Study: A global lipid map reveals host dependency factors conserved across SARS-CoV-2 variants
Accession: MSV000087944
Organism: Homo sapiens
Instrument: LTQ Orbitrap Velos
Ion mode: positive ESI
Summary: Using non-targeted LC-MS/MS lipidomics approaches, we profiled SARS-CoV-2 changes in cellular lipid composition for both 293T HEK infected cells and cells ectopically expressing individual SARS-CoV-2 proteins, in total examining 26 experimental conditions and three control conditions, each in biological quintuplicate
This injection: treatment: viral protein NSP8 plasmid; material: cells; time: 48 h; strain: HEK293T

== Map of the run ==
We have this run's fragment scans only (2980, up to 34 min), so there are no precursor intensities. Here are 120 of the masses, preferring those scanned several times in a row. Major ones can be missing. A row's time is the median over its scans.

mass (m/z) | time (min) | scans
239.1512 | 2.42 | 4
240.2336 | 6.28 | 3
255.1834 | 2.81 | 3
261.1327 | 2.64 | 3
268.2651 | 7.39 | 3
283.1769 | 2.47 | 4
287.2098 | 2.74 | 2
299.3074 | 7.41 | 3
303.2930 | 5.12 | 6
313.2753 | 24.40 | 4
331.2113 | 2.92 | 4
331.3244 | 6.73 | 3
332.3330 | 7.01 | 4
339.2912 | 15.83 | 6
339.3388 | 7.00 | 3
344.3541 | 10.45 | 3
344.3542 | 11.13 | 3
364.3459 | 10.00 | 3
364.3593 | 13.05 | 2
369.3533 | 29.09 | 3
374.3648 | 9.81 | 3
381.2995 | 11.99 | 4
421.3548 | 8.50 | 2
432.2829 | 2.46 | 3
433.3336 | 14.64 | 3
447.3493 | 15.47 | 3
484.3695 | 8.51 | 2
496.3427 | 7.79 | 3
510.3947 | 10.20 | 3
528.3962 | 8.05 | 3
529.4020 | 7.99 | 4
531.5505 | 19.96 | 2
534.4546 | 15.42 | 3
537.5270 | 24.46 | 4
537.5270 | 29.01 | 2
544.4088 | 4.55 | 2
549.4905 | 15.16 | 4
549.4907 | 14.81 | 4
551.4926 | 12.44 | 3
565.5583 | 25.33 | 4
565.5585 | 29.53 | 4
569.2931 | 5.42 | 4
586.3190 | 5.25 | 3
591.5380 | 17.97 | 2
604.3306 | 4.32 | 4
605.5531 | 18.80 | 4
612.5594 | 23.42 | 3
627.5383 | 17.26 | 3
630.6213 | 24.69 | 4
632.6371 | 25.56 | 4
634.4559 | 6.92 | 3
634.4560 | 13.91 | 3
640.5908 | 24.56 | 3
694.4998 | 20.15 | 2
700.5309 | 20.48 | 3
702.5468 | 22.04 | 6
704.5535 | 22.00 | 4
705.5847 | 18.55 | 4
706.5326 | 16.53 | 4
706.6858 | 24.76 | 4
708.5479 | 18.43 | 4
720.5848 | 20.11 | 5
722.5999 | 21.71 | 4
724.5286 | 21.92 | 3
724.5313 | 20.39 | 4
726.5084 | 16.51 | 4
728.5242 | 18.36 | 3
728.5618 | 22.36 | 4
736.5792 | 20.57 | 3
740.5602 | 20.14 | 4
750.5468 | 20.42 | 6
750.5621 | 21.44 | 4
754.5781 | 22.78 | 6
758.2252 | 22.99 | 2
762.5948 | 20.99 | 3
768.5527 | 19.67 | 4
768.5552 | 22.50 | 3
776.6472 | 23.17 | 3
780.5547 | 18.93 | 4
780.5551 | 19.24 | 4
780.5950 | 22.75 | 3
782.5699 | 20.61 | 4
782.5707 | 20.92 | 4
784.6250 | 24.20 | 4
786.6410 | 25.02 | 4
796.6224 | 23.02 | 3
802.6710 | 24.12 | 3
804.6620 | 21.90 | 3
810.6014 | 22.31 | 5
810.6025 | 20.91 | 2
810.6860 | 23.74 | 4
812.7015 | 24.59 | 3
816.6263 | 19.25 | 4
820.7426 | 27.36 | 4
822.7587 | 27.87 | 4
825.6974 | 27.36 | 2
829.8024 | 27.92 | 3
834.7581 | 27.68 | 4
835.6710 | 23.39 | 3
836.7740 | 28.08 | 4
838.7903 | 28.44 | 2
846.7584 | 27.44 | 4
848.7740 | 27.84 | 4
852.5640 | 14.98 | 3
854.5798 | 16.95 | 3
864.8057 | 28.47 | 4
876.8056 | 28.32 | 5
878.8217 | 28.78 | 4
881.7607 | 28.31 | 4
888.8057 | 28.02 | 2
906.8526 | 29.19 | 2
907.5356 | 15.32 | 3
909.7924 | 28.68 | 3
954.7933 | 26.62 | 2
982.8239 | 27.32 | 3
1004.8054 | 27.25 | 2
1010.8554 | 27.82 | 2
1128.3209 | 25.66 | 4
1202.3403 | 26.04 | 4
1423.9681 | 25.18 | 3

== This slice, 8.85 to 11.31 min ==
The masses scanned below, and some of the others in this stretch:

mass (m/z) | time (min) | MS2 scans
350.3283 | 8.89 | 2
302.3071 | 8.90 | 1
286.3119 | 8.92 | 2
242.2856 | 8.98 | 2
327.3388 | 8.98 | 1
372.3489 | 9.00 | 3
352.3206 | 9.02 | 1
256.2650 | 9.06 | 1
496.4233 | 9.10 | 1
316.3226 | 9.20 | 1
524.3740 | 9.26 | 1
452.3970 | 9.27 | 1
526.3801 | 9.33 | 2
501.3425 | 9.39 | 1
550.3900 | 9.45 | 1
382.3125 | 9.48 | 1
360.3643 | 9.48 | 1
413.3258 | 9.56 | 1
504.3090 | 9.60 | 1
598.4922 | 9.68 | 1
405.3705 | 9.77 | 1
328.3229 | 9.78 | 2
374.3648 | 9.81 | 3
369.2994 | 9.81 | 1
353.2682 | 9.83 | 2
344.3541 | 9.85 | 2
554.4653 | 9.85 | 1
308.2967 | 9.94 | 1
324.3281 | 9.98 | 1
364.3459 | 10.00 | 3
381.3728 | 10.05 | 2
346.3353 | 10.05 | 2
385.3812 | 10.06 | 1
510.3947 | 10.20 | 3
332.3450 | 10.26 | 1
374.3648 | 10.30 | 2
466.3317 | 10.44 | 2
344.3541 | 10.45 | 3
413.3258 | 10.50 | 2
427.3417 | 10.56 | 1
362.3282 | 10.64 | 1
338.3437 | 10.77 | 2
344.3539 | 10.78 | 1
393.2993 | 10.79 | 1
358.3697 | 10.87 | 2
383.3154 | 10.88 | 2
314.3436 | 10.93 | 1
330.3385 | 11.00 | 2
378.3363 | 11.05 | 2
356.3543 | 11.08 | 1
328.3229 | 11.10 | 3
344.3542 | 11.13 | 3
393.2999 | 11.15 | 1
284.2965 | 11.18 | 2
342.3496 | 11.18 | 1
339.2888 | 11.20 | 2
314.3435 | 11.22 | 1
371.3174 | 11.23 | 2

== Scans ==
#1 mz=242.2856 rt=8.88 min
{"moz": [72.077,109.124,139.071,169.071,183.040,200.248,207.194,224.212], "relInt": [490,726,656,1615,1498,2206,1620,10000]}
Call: The ion is C16H36N+. Much of the strong signal is not assigned to this ion.

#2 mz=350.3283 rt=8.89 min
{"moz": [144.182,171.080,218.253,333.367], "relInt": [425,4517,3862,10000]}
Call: Ion formula probably C19H44NO4+. Another ion of the same compound would help confirm this. Much of the strong signal is not assigned to this ion.

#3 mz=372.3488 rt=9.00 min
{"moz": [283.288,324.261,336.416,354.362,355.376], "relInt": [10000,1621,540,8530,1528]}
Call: Ion formula probably C22H46NO3+. This scan alone may not settle the call. Much of the strong signal is not assigned to this ion.

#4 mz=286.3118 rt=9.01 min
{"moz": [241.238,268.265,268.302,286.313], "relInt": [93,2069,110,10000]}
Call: Ion formula probably C18H40NO+. This scan alone may not settle the call.

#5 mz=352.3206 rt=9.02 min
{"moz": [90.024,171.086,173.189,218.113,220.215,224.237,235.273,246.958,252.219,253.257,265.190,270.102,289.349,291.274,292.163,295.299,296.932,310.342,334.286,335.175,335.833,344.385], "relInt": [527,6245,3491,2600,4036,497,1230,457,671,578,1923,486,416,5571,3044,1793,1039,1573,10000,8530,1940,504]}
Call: The ion is C20H43NNaO2+. Another ion of the same compound would help confirm this. Much of the strong signal is not assigned to this ion.

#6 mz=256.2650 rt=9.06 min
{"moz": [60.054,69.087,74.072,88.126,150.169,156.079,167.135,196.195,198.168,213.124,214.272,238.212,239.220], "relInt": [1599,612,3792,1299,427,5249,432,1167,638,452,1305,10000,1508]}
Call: Ion formula probably C16H34NO+. This scan alone may not settle the call. Much of the strong signal is not assigned to this ion.

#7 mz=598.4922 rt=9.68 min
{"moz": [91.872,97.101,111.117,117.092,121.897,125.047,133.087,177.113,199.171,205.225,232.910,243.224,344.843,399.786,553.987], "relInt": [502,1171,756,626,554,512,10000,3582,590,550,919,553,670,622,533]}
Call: Ion C31H68NO9+, likely [M+NH4]+ of C31H64O9; structure open.
Chance of each structure for C31H64O9 [M+NH4]+:
0.48 CCCCCCCCCCCCCCCOCCOCCOCCOCCOCCOCCOCCOCCO
0.07 CC(C)CCCC(C)CCCC(C)CCOCCOCCOCCOCCOCCOCCOCCOCCO
0.45 something else
Peaks:
97.101 C7H13+
111.117 C8H15+
117.092 C6H13O2+

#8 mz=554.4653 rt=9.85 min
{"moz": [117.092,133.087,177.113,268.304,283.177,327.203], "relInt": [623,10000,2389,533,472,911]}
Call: Ion C29H64NO8+, likely [M+NH4]+ of C29H60O8; structure open.
Chance of each structure for C29H60O8 [M+NH4]+:
0.51 CCCCCCCCCCCCCCCOCCOCCOCCOCCOCCOCCOCCO
0.49 something else
Peaks:
117.092 C6H13O2+
283.177 C12H27O7+
327.203 C14H31O8+

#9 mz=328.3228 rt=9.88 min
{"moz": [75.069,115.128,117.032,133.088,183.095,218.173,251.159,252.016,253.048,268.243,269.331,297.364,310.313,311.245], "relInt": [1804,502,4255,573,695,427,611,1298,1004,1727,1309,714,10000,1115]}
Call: The ion is C20H42NO2+.
Peaks:
310.313 C20H40NO+ (loss of H2O)

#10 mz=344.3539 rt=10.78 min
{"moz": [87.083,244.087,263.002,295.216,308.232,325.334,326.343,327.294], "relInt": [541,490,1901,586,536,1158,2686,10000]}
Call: Ion formula probably C21H46NO2+. Much of the strong signal is not assigned to this ion.

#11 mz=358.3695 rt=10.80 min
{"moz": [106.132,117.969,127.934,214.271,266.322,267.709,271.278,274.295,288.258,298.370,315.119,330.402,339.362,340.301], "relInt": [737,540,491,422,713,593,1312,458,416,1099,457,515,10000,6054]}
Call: Ion formula probably C22H48NO2+.

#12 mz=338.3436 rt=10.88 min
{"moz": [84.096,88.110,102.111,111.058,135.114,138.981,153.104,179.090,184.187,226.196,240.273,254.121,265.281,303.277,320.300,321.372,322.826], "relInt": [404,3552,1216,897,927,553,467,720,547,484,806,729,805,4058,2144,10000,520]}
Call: Ion formula probably C22H44NO+. This scan alone may not settle the call. Much of the strong signal is not assigned to this ion.

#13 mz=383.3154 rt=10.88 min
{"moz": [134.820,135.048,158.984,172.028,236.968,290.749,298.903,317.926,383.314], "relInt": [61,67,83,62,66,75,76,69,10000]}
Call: The ion is C21H44NaO4+. Another ion of the same compound would help confirm this.

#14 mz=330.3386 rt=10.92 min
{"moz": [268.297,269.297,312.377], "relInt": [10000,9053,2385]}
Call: The ion is C20H44NO2+. This scan alone may not settle the call. Much of the strong signal is not assigned to this ion.

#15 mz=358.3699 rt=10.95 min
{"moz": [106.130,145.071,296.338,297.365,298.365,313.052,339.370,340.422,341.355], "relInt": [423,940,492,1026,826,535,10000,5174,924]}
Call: Ion formula probably C22H48NO2+.

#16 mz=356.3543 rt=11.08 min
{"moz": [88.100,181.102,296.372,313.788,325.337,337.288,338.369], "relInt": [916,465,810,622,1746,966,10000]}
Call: Ion formula probably C22H46NO2+. Much of the strong signal is not assigned to this ion.

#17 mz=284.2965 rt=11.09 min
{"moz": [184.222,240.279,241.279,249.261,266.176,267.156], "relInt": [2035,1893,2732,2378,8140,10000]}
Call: Ion formula probably C18H38NO+. Much of the strong signal is not assigned to this ion.

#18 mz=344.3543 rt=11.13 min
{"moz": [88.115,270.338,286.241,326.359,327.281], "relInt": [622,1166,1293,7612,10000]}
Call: Ion formula probably C21H46NO2+. Much of the strong signal is not assigned to this ion.

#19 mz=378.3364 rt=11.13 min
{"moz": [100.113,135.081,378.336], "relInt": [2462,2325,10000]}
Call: Ion formula probably C22H45NNaO2+. Another ion of the same compound would help confirm this.
Peaks:
100.113 C6H14N+
378.336 C22H45NNaO2+ (precursor)

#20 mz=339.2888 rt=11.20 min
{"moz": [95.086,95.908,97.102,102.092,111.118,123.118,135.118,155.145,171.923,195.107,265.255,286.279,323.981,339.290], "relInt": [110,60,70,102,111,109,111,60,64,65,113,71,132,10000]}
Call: Ion C19H40NaO3+, likely [M+Na]+ of C19H40O3; structure open. Another ion of the same compound would help confirm this.
Peaks:
95.086 C7H11+
97.102 C7H13+
111.118 C8H15+
123.118 C9H15+
135.118 C10H15+
155.145 C10H19O+
265.255 C18H33O+
339.290 C19H40NaO3+ (precursor)

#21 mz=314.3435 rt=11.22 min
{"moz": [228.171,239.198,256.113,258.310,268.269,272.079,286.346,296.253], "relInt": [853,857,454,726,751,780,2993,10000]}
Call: Ion formula probably C20H44NO+. This scan alone may not settle the call. Much of the strong signal is not assigned to this ion.

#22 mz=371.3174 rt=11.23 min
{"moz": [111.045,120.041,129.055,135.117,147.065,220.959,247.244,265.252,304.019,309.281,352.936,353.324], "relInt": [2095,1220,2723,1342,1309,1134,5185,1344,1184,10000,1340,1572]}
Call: Ion formula probably C22H43O4+.
Peaks:
111.045 C6H7O2+
129.055 C6H9O3+
135.117 C10H15+
147.065 C6H11O4+
309.281 C20H37O2+ (loss of C2H6O2)

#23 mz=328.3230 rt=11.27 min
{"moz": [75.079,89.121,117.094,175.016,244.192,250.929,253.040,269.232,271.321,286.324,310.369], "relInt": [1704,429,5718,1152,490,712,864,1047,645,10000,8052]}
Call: Ion formula probably C20H42NO2+. This scan alone may not settle the call. Much of the strong signal is not assigned to this ion.

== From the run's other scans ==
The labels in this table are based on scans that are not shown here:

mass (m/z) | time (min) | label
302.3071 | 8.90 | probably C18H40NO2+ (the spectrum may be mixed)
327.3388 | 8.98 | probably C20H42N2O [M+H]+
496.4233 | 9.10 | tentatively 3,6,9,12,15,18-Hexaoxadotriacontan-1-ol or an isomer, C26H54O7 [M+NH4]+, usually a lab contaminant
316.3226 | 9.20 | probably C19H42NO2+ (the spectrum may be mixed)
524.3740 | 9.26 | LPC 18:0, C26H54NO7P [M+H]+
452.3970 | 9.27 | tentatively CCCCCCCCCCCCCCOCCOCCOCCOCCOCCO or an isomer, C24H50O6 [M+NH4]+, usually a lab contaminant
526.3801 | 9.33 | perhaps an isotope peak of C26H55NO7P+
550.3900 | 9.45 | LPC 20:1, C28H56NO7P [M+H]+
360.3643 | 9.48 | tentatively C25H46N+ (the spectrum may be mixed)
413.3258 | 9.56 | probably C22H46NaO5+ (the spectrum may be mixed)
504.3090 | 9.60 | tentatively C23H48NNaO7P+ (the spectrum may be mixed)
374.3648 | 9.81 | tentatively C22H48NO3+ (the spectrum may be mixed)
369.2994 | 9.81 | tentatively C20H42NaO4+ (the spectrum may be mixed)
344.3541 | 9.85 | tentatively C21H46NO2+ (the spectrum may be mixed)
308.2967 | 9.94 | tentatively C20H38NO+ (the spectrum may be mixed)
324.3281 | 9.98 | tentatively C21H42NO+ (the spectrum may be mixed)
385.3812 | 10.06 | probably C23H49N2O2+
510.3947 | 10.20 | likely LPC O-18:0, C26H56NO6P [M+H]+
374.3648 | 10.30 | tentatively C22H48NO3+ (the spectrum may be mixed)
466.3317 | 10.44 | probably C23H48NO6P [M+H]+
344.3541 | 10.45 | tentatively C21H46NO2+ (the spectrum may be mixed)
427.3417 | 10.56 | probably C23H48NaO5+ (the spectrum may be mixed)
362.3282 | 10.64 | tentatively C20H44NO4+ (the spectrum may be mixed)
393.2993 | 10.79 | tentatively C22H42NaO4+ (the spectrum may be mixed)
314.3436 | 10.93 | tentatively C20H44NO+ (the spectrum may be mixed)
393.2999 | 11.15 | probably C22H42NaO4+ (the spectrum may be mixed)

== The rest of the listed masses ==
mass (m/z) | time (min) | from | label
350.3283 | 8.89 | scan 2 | tentatively C19H44NO4+ (the spectrum may be mixed)
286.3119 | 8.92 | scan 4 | tentatively C18H40NO+
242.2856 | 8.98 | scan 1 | probably C16H36N+ (the spectrum may be mixed)
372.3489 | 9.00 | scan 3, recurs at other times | tentatively C22H46NO3+ (the spectrum may be mixed) (perhaps background, or a peak's tail)
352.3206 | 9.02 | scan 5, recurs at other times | probably C20H43NNaO2+ (the spectrum may be mixed) (perhaps background, or a peak's tail)
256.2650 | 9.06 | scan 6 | tentatively C16H34NO+ (the spectrum may be mixed)
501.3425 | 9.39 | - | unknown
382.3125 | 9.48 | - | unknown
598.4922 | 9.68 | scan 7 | probably C31H64O9 [M+NH4]+
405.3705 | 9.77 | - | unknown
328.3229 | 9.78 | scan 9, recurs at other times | C20H42NO2+ (perhaps background, or a peak's tail)
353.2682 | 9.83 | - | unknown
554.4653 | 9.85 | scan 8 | probably C29H60O8 [M+NH4]+
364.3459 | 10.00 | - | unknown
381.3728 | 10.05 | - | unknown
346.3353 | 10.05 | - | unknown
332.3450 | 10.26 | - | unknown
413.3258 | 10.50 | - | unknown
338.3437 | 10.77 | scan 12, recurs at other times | tentatively C22H44NO+ (the spectrum may be mixed) (perhaps background, or a peak's tail)
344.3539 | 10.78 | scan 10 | tentatively C21H46NO2+ (the spectrum may be mixed)
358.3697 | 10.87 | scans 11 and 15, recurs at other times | tentatively C22H48NO2+ (perhaps background, or a peak's tail)
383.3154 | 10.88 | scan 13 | probably C21H44NaO4+
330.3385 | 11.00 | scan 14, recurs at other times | probably C20H44NO2+ (the spectrum may be mixed) (perhaps background, or a peak's tail)
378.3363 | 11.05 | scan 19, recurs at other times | tentatively C22H45NNaO2+ (perhaps background, or a peak's tail)
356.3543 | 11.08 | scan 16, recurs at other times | tentatively C22H46NO2+ (the spectrum may be mixed) (perhaps background, or a peak's tail)
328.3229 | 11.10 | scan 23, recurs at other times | tentatively C20H42NO2+ (the spectrum may be mixed) (perhaps background, or a peak's tail)
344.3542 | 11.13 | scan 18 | tentatively C21H46NO2+ (the spectrum may be mixed)
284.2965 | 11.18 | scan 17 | tentatively C18H38NO+ (the spectrum may be mixed)
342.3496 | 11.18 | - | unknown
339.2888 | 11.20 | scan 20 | probably C19H40O3 [M+Na]+
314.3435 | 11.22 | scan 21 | tentatively C20H44NO+ (the spectrum may be mixed)
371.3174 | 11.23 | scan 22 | tentatively C22H43O4+